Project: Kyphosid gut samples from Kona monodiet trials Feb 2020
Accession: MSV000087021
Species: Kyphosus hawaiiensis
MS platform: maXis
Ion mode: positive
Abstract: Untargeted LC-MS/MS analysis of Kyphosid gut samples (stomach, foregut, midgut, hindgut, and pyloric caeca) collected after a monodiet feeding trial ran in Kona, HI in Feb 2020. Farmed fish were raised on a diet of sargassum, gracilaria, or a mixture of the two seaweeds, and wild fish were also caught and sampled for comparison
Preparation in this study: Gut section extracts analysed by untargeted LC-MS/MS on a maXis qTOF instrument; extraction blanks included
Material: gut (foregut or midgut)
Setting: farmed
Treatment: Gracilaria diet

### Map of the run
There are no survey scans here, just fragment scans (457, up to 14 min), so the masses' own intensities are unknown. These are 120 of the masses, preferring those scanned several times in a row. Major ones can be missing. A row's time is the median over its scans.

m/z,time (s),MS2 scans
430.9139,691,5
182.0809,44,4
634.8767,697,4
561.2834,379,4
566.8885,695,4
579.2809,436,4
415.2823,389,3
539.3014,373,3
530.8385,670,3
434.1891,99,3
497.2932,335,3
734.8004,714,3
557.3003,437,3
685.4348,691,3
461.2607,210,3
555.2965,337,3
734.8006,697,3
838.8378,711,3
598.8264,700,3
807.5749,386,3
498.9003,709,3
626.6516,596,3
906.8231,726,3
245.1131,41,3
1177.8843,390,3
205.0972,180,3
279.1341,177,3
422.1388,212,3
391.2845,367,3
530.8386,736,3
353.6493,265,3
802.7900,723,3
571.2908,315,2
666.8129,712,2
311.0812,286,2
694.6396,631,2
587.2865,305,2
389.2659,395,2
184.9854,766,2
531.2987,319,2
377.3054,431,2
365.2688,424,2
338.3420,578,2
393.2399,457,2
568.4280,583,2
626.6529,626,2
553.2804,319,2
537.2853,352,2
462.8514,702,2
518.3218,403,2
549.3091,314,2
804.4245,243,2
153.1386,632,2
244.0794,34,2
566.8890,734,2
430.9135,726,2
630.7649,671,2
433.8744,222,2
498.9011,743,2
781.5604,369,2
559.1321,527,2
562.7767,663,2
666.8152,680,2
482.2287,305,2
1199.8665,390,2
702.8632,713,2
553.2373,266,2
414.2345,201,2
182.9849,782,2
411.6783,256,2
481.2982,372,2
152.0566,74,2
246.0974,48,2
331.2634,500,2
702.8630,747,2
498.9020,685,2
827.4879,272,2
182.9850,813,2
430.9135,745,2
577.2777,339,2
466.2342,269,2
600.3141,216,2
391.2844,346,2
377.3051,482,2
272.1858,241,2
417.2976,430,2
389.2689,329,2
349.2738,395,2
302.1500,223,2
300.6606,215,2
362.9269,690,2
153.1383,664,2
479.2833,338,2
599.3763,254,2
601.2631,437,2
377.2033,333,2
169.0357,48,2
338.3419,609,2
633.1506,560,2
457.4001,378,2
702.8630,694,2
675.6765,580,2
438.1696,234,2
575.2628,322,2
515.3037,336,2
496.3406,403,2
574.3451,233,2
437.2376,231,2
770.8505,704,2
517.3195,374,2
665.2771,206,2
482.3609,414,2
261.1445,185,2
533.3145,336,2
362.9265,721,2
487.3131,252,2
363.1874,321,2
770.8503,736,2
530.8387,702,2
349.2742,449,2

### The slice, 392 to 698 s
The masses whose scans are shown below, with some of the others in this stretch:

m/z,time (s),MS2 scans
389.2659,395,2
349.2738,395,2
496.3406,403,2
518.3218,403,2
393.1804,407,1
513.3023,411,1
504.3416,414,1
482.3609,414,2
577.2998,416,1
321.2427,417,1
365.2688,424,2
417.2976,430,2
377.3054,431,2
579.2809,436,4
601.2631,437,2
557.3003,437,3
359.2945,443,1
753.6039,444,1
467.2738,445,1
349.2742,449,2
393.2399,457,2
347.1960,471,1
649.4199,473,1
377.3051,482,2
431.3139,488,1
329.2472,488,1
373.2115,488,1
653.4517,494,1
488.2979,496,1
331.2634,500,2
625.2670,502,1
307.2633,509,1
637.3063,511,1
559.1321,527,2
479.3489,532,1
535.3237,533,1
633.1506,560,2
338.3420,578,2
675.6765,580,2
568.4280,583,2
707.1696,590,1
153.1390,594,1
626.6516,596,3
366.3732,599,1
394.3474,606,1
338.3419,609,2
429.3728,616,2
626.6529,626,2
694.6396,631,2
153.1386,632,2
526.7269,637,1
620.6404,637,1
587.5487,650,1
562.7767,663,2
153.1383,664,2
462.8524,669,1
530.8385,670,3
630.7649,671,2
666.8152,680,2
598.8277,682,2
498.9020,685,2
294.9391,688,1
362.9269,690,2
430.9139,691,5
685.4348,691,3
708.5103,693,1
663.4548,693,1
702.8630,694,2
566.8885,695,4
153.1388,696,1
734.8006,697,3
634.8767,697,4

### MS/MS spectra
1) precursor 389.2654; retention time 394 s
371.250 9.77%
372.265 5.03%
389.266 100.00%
C22H38NaO4+; most likely C22H38O4 as [M+Na]+. No structure assigned.

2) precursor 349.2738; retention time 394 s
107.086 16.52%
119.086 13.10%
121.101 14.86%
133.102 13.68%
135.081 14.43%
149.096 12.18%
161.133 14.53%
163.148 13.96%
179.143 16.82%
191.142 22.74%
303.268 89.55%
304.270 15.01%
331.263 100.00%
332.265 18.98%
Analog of copalic acid (C=C1CCC2C(C)(C)CCCC2(C)C1CCC(C)=CC(=O)O); mass difference +44.0262, +C2H4O. So [M+H]+ of C22H36O3. The link is tentative.
Fragment ions:
- 107.086: C8H11+
- 119.086: C9H11+
- 121.101: C9H13+
- 133.102: C10H13+
- 135.081: C9H11O+
- 149.096: C10H13O+
- 161.133: C12H17+
- 163.148: C12H19+
- 179.143: C12H19O+
- 191.142: C13H19O+
- 303.268: C21H35O+ (CH2O2 lost)
- 331.263: C22H35O2+ (H2O lost)

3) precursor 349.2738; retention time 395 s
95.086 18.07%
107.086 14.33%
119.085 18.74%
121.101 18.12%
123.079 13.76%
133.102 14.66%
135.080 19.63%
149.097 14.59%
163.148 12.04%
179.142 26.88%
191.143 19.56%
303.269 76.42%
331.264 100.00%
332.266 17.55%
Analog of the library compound (CC1=C(CCC(C)CC(=O)O)C2(C)CCCC(C)(C)C2C(=O)C1); mass difference +28.0313, +C2H4. So [M+H]+ of C22H36O3. The link is tentative.
Fragment ions:
- 95.086: C7H11+
- 107.086: C8H11+
- 119.085: C9H11+
- 121.101: C9H13+
- 133.102: C10H13+
- 135.080: C9H11O+
- 149.097: C10H13O+
- 163.148: C12H19+
- 179.142: C12H19O+
- 191.143: C13H19O+
- 303.269: C21H35O+ (CH2O2 lost)
- 331.264: C22H35O2+ (H2O lost)

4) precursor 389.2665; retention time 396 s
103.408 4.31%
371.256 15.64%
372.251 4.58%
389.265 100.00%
Ion formula probably C22H38NaO4+. Estimated probability 0.69.
Fragment ions:
- 371.256: C22H36NaO3+ (H2O lost)
- 389.265: C22H38NaO4+ precursor

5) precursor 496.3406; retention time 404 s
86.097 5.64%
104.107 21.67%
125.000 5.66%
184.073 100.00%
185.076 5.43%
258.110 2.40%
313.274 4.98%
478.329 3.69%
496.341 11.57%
Lipid: LPC 16:0 (C24H50NO7P, [M+H]+).
Fragment ions:
- 86.097: C5H12N+
- 104.107: C5H14NO+
- 125.000: C2H6O4P+
- 184.073: C5H15NO4P+
- 313.274: C19H37O3+
- 496.341: C24H51NO7P+ precursor

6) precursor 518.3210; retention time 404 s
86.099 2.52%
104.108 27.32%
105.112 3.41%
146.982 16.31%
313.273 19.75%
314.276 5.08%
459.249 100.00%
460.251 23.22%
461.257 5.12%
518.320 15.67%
Comes out with scan 5, and the two masses fit one molecule, C24H50NO7P, as [M+H]+ there and [M+Na]+ here. [M+Na]+ of LPC 16:0, C24H50NO7P. Estimated probability 0.96.
Fragment ions:
- 104.108: C5H14NO+
- 146.982: C2H5NaO4P+
- 459.249: C21H41NaO7P+ (C3H9N lost)
- 518.320: C24H50NNaO7P+ precursor

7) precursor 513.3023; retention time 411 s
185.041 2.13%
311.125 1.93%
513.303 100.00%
Ion formula probably C23H47NO9P+. The selected precursor is its M+1 isotope peak.

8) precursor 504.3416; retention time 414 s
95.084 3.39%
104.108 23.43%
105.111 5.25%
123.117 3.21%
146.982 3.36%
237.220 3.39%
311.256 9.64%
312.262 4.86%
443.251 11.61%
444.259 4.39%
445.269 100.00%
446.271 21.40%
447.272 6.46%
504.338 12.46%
Tentatively the lipid LPC O-16:0 (C24H52NO6P, [M+Na]+). Estimated probability 0.62.
Fragment ions:
- 104.108: C5H14NO+
- 311.256: C17H36NaO3+
- 445.269: C21H43NaO6P+ (C3H9N lost)
- 504.338: C24H52NNaO6P+ precursor

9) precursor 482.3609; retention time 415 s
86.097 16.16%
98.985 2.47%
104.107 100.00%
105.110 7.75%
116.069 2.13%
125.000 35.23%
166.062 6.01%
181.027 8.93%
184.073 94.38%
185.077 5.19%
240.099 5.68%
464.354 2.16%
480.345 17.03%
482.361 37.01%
Appears at about the same time as scan 8, and the two masses fit one molecule, C24H52NO6P, as [M+Na]+ there and [M+H]+ here. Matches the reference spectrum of LPC O-16:0: C24H52NO6P, ion [M+H]+.
Fragment ions:
- 86.097: C5H12N+
- 104.107: C5H14NO+
- 125.000: C2H6O4P+
- 166.062: C5H13NO3P+
- 184.073: C5H15NO4P+
- 482.361: C24H53NO6P+ precursor

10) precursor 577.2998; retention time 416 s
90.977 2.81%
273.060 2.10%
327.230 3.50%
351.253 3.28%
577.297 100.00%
Ion formula probably C29H46NaO10+. A better scan would help confirm this. Estimated probability 0.69.
Fragment ions:
- 273.060: C11H13O8+
- 327.230: C20H32NaO2+
- 351.253: C21H35O4+
- 577.297: C29H46NaO10+ precursor

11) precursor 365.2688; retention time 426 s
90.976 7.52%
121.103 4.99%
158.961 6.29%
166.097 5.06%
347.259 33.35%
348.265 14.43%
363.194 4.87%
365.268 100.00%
Ion formula probably C22H37O4+. Estimated probability 0.72.
Fragment ions:
- 347.259: C22H35O3+ (H2O lost)
- 348.265: C22H36O3+•
- 365.268: C22H37O4+ precursor
Ranked candidates for C22H36O4 [M+H]+:
- 2,4-dihydroxy-6-pentadecylbenzoic acid, CCCCCCCCCCCCCCCc1cc(O)cc(O)c1C(=O)O (16%)
- other (84%)

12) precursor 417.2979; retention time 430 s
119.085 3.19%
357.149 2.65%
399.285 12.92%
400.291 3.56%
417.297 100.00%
Ion formula probably C24H42NaO4+.

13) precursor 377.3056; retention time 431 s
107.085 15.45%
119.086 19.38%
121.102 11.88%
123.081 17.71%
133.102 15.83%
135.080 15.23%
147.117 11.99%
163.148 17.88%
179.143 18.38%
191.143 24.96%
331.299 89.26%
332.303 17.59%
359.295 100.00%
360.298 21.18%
C24H41O3+; most likely C24H40O3 as [M+H]+. No structure assigned. Estimated probability 0.71.
Fragment ions:
- 107.085: C8H11+
- 119.086: C9H11+
- 121.102: C9H13+
- 123.081: C8H11O+
- 133.102: C10H13+
- 135.080: C9H11O+
- 147.117: C11H15+
- 163.148: C12H19+
- 179.143: C12H19O+
- 191.143: C13H19O+
- 331.299: C23H39O+ (CH2O2 lost)
- 359.295: C24H39O2+ (H2O lost)
Ranked candidates for C24H40O3 [M+H]+:
- CCCCCc1oc(C=CCCCCCCCCCCC(=O)O)c(C)c1C (in silico) (12%)
- other (88%)

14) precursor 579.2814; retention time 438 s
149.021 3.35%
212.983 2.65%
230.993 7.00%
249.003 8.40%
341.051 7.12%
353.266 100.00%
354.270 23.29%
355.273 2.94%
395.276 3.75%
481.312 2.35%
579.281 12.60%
Probably SQMG 16:0, C25H48O11S, as [M+Na]+. Estimated probability 0.75.
Fragment ions:
- 341.051: C9H18NaO10S+
- 353.266: C19H38NaO4+
- 579.281: C25H48NaO11S+ precursor

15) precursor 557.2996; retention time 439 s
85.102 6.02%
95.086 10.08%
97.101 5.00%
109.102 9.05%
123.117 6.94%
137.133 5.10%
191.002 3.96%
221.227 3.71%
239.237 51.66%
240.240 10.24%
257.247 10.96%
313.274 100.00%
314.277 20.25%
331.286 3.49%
Comes out with scan 14, and the two masses fit one molecule, C25H48O11S, as [M+Na]+ there and [M+H]+ here. Tentatively the lipid SQMG 16:0 (C25H48O11S, [M+H]+). Estimated probability 0.66.
Fragment ions:
- 85.102: C6H13+
- 95.086: C7H11+
- 97.101: C7H13+
- 109.102: C8H13+
- 123.117: C9H15+
- 137.133: C10H17+
- 239.237: C16H31O+
- 257.247: C16H33O2+
- 313.274: C19H37O3+

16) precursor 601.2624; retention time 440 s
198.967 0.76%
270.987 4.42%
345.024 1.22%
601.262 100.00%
Comes out with scan 14, and together they fit one molecule, C25H48O11S, as [M+Na]+ there and [M+2Na-H]+ here. Going by this scan only: Ion formula probably C30H42NaO11+. A better scan would help confirm this. Estimated probability 0.84.

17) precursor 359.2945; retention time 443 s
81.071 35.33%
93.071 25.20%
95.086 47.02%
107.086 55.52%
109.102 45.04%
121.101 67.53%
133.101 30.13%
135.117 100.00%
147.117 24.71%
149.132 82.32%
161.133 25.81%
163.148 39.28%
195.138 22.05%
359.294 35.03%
[M+H-H2O]+ of C24H40O3; best candidate, uncertain: Lithocholic acid, CC(CCC(=O)O)C1CCC2C3CCC4CC(O)CCC4(C)C3CCC12C. Estimated probability 0.60. Class: Steroids and steroid derivatives.
Fragment ions:
- 81.071: C6H9+
- 93.071: C7H9+
- 95.086: C7H11+
- 107.086: C8H11+
- 109.102: C8H13+
- 121.101: C9H13+
- 133.101: C10H13+
- 135.117: C10H15+
- 147.117: C11H15+
- 149.132: C11H17+
- 161.133: C12H17+
- 163.148: C12H19+
- 195.138: C12H19O2+
- 359.294: C24H39O2+ precursor
Ranked candidates for C24H40O3 [M+H-H2O]+:
- Lithocholic acid, CC(CCC(=O)O)C1CCC2C3CCC4CC(O)CCC4(C)C3CCC12C (60%)
- CC(CCC(=O)O)C1CCC2C3CCC4CCCC(O)C4(C)C3CCC12C (4%)
- 7alpha-Hydroxy-5beta-cholan-24-oic Acid, CC(CCC(=O)O)C1CCC2C3C(O)CC4CCCCC4(C)C3CCC12C (3%)
- other (33%)

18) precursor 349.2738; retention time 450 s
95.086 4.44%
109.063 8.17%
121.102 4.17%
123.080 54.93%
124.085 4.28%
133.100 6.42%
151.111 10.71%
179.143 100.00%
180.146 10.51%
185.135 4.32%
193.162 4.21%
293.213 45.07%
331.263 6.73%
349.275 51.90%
C22H37O3+; most likely C22H36O3 as [M+H]+. No structure assigned. A better scan would help confirm this. Estimated probability 0.89.
Fragment ions:
- 95.086: C7H11+
- 121.102: C9H13+
- 123.080: C8H11O+
- 179.143: C12H19O+
- 331.263: C22H35O2+ (H2O lost)
- 349.275: C22H37O3+ precursor
Ranked candidates for C22H36O3 [M+H]+:
- 12,15-Epoxy-13,14-dimethyleicosa-10,12,14-trienoic acid, CCCCCc1oc(C=CCCCCCCCCC(=O)O)c(C)c1C (45%)
- 10-(4-octylfuran-3-yl)dec-8-enoic acid, CCCCCCCCc1cocc1CC=CCCCCCCC(=O)O (4%)
- other (51%)

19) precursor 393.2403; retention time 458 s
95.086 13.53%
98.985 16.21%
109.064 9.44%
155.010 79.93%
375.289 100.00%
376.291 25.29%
Ion formula C19H38O6P+; adduct and structure open. A better scan would help confirm this.

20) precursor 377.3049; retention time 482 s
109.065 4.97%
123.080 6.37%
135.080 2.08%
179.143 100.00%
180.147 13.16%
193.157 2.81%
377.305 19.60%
C24H41O3+; most likely C24H40O3 as [M+H]+. No structure assigned. Estimated probability 0.83.
Fragment ions:
- 109.065: C7H9O+
- 123.080: C8H11O+
- 179.143: C12H19O+
- 377.305: C24H41O3+ precursor
Ranked candidates for C24H40O3 [M+H]+:
- CCCCCc1oc(C=CCCCCCCCCCCC(=O)O)c(C)c1C (in silico) (14%)
- other (86%)

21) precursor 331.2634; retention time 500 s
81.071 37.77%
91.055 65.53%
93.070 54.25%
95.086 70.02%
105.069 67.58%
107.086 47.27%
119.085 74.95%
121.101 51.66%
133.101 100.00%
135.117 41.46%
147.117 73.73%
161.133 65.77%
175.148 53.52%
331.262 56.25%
Tentatively the lipid FA 22:4;O (C22H36O3, [M+H-H2O]+). Estimated probability 0.82.
Fragment ions:
- 91.055: C7H7+
- 93.070: C7H9+
- 95.086: C7H11+
- 105.069: C8H9+
- 107.086: C8H11+
- 119.085: C9H11+
- 121.101: C9H13+
- 133.101: C10H13+
- 135.117: C10H15+
- 147.117: C11H15+
- 161.133: C12H17+
- 175.148: C13H19+
- 331.262: C22H35O2+ precursor

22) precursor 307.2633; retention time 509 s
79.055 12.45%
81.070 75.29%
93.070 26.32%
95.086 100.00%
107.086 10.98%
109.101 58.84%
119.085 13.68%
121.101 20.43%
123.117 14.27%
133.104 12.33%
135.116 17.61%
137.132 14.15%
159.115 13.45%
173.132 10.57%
C20H35O2+; most likely C20H34O2 as [M+H]+. No structure assigned. Estimated probability 0.95. Class: Fatty Acyls.
Fragment ions:
- 79.055: C6H7+
- 81.070: C6H9+
- 93.070: C7H9+
- 95.086: C7H11+
- 107.086: C8H11+
- 109.101: C8H13+
- 119.085: C9H11+
- 121.101: C9H13+
- 123.117: C9H15+
- 137.132: C10H17+

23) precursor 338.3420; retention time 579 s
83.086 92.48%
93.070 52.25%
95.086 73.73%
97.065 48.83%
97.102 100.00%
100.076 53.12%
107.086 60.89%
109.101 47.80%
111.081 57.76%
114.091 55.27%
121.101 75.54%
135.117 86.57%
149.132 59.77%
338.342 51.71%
Ion formula C22H44NO+; adduct and structure open. Estimated probability 1.00. Class: Fatty Acyls.
Fragment ions:
- 83.086: C6H11+
- 93.070: C7H9+
- 95.086: C7H11+
- 97.065: C6H9O+
- 97.102: C7H13+
- 100.076: C5H10NO+
- 107.086: C8H11+
- 109.101: C8H13+
- 111.081: C7H11O+
- 114.091: C6H12NO+
- 121.101: C9H13+
- 135.117: C10H15+
- 149.132: C11H17+
- 338.342: C22H44NO+ precursor

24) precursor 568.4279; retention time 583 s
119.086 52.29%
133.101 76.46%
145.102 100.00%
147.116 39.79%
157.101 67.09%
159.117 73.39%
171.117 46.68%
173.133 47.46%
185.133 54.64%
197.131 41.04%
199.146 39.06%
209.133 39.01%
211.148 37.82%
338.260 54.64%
Fragments with one fitting formula: 173.133 C13H17+, 171.117 C13H15+, 159.117 C12H15+, 157.101 C12H13+, 145.102 C11H13+, 133.101 C10H13+, 119.086 C9H11+. No formula scored well. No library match.

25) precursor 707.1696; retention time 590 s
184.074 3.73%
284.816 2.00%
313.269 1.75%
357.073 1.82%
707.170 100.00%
Likely siloxane background ion. A better scan would help confirm this. Estimated probability 0.93.

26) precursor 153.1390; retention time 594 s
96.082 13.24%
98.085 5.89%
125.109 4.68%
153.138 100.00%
Ion formula probably C9H17N2+. A better scan would help confirm this. Estimated probability 0.72.
Fragment ions:
- 96.082: C6H10N+ (C3H7N lost)
- 153.138: C9H17N2+ precursor

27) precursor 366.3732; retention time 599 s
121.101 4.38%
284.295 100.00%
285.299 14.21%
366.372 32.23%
C24H48NO+; most likely C24H47NO as [M+H]+. No structure assigned. Estimated probability 0.97.
Fragment ions:
- 121.101: C9H13+
- 284.295: C18H38NO+ (C6H10 lost)
- 366.372: C24H48NO+ precursor
Ranked candidates for C24H47NO [M+H]+:
- N-cyclohexyloctadecanamide, CCCCCCCCCCCCCCCCCC(=O)NC1CCCCC1 (49%)
- other (51%)

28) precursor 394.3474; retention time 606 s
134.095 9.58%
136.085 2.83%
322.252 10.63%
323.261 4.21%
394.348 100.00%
[M+H]+ of C28H43N; best candidate, uncertain: DODPA, CC(C)(C)CC(C)(C)c1ccc(Nc2ccc(C(C)(C)CC(C)(C)C)cc2)cc1. Estimated probability 0.69.
Fragment ions:
- 322.252: C23H32N+ (C5H12 lost)
- 323.261: C23H33N+•
- 394.348: C28H44N+ precursor
Ranked candidates for C28H43N [M+H]+:
- DODPA, CC(C)(C)CC(C)(C)c1ccc(Nc2ccc(C(C)(C)CC(C)(C)C)cc2)cc1 (69%)
- other (31%)

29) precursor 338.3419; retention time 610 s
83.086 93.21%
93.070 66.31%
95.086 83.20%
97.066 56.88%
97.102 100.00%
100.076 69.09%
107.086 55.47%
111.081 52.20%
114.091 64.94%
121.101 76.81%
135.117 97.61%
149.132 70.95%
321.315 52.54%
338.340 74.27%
C22H44NO+; most likely C22H43NO as [M+H]+. No structure assigned. Estimated probability 0.98.
Fragment ions:
- 83.086: C6H11+
- 93.070: C7H9+
- 95.086: C7H11+
- 97.066: C6H9O+
- 97.102: C7H13+
- 100.076: C5H10NO+
- 107.086: C8H11+
- 111.081: C7H11O+
- 114.091: C6H12NO+
- 121.101: C9H13+
- 135.117: C10H15+
- 149.132: C11H17+
- 321.315: C22H41O+ (NH3 lost)
- 338.340: C22H44NO+ precursor

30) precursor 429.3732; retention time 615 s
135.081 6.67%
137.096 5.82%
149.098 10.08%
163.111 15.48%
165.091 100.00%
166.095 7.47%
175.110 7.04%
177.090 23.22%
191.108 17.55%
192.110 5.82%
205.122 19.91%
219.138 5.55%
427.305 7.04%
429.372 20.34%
Ion formula C29H49O2+; adduct and structure open. Estimated probability 0.98. Class: Prenol lipids.
Fragment ions:
- 135.081: C9H11O+
- 137.096: C9H13O+
- 163.111: C11H15O+
- 165.091: C10H13O2+
- 177.090: C11H13O2+
- 205.122: C13H17O2+
- 219.138: C14H19O2+
- 429.372: C29H49O2+ precursor
Ranked candidates for C29H48O2 [M+H]+:
- Cc1c(C)c2c(c(C)c1O)CCC(C)(C=CCC(C)CCCC(C)CCCC(C)C)O2 (26%)
- other (74%)

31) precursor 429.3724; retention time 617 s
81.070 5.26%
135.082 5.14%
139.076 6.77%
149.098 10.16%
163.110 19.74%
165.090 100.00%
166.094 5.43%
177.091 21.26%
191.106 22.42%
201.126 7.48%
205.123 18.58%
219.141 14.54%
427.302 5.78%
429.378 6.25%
Ion formula C29H49O2+; adduct and structure open. Estimated probability 0.94. Class: Prenol lipids. A better scan would help confirm this.
Fragment ions:
- 81.070: C6H9+
- 139.076: C8H11O2+
- 165.090: C10H13O2+
- 177.091: C11H13O2+
- 191.106: C12H15O2+
- 205.123: C13H17O2+
- 429.378: C29H49O2+ precursor

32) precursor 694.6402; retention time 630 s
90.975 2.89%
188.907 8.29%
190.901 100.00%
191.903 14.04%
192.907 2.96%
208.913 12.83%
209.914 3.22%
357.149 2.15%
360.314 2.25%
Likely inorganic or metal-containing ion. Estimated probability 0.80.

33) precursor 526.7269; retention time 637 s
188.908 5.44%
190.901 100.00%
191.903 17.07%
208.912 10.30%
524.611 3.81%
Likely inorganic or metal-containing ion. Estimated probability 0.80.

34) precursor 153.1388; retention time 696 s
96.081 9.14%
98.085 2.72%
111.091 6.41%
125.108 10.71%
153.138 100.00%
Ion formula C9H17N2+; adduct and structure open. Estimated probability 1.00. Class: Azepanes.
Fragment ions:
- 96.081: C6H10N+ (C3H7N lost)
- 111.091: C6H11N2+ (C3H6 lost)
- 125.108: C7H13N2+ (C2H4 lost)
- 153.138: C9H17N2+ precursor

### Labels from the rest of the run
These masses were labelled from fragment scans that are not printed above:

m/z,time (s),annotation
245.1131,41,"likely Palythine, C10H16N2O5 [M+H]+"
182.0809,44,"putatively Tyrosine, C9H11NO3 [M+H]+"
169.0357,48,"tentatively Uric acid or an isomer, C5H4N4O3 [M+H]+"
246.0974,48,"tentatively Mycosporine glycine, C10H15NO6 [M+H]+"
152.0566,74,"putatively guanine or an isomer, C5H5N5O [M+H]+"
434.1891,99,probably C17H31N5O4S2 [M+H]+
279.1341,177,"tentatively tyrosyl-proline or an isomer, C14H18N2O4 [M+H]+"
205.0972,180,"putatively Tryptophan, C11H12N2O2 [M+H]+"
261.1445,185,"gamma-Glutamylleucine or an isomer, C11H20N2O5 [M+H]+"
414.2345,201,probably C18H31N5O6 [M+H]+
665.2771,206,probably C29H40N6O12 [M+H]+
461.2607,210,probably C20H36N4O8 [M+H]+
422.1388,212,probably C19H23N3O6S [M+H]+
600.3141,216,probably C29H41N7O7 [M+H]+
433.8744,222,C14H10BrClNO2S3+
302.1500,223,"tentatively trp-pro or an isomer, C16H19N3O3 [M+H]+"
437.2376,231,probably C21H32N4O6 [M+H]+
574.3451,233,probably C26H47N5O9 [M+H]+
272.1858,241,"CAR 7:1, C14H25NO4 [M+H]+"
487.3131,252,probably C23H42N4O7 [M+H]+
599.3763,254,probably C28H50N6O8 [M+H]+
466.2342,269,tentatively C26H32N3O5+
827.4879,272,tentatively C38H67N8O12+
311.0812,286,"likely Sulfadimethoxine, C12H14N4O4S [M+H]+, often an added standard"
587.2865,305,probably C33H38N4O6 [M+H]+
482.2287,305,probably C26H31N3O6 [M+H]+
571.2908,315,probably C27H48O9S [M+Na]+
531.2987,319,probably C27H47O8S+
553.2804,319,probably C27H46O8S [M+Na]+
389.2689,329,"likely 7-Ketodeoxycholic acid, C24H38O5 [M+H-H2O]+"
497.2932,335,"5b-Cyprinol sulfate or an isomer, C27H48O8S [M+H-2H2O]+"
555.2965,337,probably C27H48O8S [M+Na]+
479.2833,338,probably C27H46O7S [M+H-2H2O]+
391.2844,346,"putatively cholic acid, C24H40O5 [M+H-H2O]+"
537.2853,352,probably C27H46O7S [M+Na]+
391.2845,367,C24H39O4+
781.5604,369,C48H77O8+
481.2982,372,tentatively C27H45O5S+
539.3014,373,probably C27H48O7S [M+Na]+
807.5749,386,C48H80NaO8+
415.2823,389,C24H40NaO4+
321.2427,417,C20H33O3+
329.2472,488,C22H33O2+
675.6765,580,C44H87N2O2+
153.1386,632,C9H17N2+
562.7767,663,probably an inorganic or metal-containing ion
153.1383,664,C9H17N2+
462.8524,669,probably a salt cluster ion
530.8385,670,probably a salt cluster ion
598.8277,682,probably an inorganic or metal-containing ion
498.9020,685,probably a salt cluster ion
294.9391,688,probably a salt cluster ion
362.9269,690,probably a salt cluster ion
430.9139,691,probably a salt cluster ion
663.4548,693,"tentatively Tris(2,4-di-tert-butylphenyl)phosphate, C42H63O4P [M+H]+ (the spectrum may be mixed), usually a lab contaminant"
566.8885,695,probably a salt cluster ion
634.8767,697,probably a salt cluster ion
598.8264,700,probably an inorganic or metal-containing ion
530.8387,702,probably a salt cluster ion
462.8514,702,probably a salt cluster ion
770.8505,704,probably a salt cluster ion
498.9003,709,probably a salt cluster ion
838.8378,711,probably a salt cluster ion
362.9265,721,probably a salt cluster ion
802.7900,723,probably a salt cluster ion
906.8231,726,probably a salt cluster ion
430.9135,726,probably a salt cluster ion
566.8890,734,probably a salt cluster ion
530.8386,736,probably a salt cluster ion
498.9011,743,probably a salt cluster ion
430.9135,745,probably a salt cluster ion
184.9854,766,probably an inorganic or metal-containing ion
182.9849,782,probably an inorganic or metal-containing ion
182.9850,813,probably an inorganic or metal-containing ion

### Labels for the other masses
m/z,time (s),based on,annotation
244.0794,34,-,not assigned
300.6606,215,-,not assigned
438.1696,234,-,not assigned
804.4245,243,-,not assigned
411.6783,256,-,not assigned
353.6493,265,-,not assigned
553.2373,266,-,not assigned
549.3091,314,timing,probably [M+H]+ of the molecule that gives 571.2908 (C27H48O9S)
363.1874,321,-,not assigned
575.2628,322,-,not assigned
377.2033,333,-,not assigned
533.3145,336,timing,probably [M+H]+ of the molecule that gives 497.2932 (5b-Cyprinol sulfate or an isomer)
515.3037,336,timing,probably [M+H-H2O]+ of the molecule that gives 497.2932 (5b-Cyprinol sulfate or an isomer)
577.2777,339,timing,probably [M+2Na-H]+ of the molecule that gives 555.2965 (C27H48O8S)
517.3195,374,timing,probably [M+H]+ of the molecule that gives 539.3014 (C27H48O7S)
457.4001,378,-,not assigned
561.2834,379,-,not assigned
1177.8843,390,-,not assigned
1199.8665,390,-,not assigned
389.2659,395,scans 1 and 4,probably C22H38O4 [M+Na]+
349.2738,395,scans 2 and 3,probably C22H36O3 [M+H]+
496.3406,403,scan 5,"LPC 16:0, C24H50NO7P [M+H]+"
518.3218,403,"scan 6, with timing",probably [M+Na]+ of the molecule that gives 496.3406 (LPC 16:0)
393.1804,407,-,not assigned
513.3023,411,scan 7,perhaps an isotope peak of C23H47NO9P+
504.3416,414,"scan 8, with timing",probably [M+Na]+ of the molecule that gives 482.3609 (putatively LPC O-16:0)
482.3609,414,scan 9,"putatively LPC O-16:0, C24H52NO6P [M+H]+"
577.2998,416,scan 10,tentatively C29H46NaO10+
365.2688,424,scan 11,tentatively C22H37O4+
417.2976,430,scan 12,tentatively C24H42NaO4+
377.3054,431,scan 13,probably C24H40O3 [M+H]+
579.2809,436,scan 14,"likely SQMG 16:0, C25H48O11S [M+Na]+"
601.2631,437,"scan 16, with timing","tentatively C30H42NaO11+, though it may just be [M+2Na-H]+ of the molecule that gives 579.2809 (likely SQMG 16:0)"
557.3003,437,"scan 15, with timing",probably [M+H]+ of the molecule that gives 579.2809 (likely SQMG 16:0)
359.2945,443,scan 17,"tentatively Lithocholic acid, C24H40O3 [M+H-H2O]+"
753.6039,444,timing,probably [2M+H]+ of the molecule that gives 359.2945 (tentatively Lithocholic acid)
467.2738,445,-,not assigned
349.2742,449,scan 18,probably C22H36O3 [M+H]+
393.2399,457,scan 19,probably C19H38O6P+
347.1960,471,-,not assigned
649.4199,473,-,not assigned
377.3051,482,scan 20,probably C24H40O3 [M+H]+
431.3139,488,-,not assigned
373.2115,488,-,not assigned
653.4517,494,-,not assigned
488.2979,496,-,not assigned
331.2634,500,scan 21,"tentatively FA 22:4;O, C22H36O3 [M+H-H2O]+"
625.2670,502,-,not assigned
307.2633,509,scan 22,probably C20H34O2 [M+H]+
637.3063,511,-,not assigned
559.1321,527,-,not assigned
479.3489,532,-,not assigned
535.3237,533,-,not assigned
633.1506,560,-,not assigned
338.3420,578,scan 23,C22H44NO+
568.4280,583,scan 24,not assigned
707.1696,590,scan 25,probably a siloxane background ion
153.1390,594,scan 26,tentatively C9H17N2+
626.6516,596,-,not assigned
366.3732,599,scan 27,probably C24H47NO [M+H]+
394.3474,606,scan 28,"tentatively DODPA, C28H43N [M+H]+, usually a lab contaminant"
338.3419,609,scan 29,probably C22H43NO [M+H]+
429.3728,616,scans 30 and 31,C29H49O2+
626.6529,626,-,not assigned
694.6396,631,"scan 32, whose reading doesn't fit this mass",not assigned
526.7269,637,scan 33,probably an inorganic or metal-containing ion
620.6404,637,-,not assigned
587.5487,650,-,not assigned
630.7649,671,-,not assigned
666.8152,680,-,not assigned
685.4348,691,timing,"probably [M+Na]+ of the molecule that gives 663.4548 (tentatively Tris(2,4-di-tert-butylphenyl)phosphate), usually a lab contaminant"
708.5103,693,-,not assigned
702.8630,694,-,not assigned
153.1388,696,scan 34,C9H17N2+
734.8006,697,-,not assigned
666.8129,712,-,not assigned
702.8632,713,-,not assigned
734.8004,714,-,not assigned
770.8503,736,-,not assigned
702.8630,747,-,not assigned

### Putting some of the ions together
- At 315 s, 2 masses probably come from one molecule, C27H48O9S: 571.2908 [M+Na]+ and 549.3091 [M+H]+.
- At 335 s, 3 masses probably come from one molecule, 5b-Cyprinol sulfate or an isomer (C27H48O8S): 497.2932 [M+H-2H2O]+, 533.3145 [M+H]+ and 515.3037 [M+H-H2O]+.
- At 337 s, 2 masses probably come from one molecule, C27H48O8S: 555.2965 [M+Na]+ and 577.2777 [M+2Na-H]+.
- At 373 s, 2 masses probably come from one molecule, C27H48O7S: 539.3014 [M+Na]+ and 517.3195 [M+H]+.
- At 403 s, 2 masses probably come from one molecule, LPC 16:0 (C24H50NO7P): 496.3406 [M+H]+ and 518.3218 [M+Na]+.
- At 414 s, 2 masses probably come from one molecule, putatively LPC O-16:0 (C24H52NO6P): 482.3609 [M+H]+ and 504.3416 [M+Na]+.
- At 436 s, 2 masses probably come from one molecule, likely SQMG 16:0 (C25H48O11S): 579.2809 [M+Na]+ and 557.3003 [M+H]+.
- At 443 s, 2 masses probably come from one molecule, tentatively Lithocholic acid (C24H40O3): 359.2945 [M+H-H2O]+ and 753.6039 [2M+H]+.
- At 693 s, 2 masses probably come from one molecule, tentatively Tris(2,4-di-tert-butylphenyl)phosphate (C42H63O4P), usually a lab contaminant: 663.4548 [M+H]+ and 685.4348 [M+Na]+.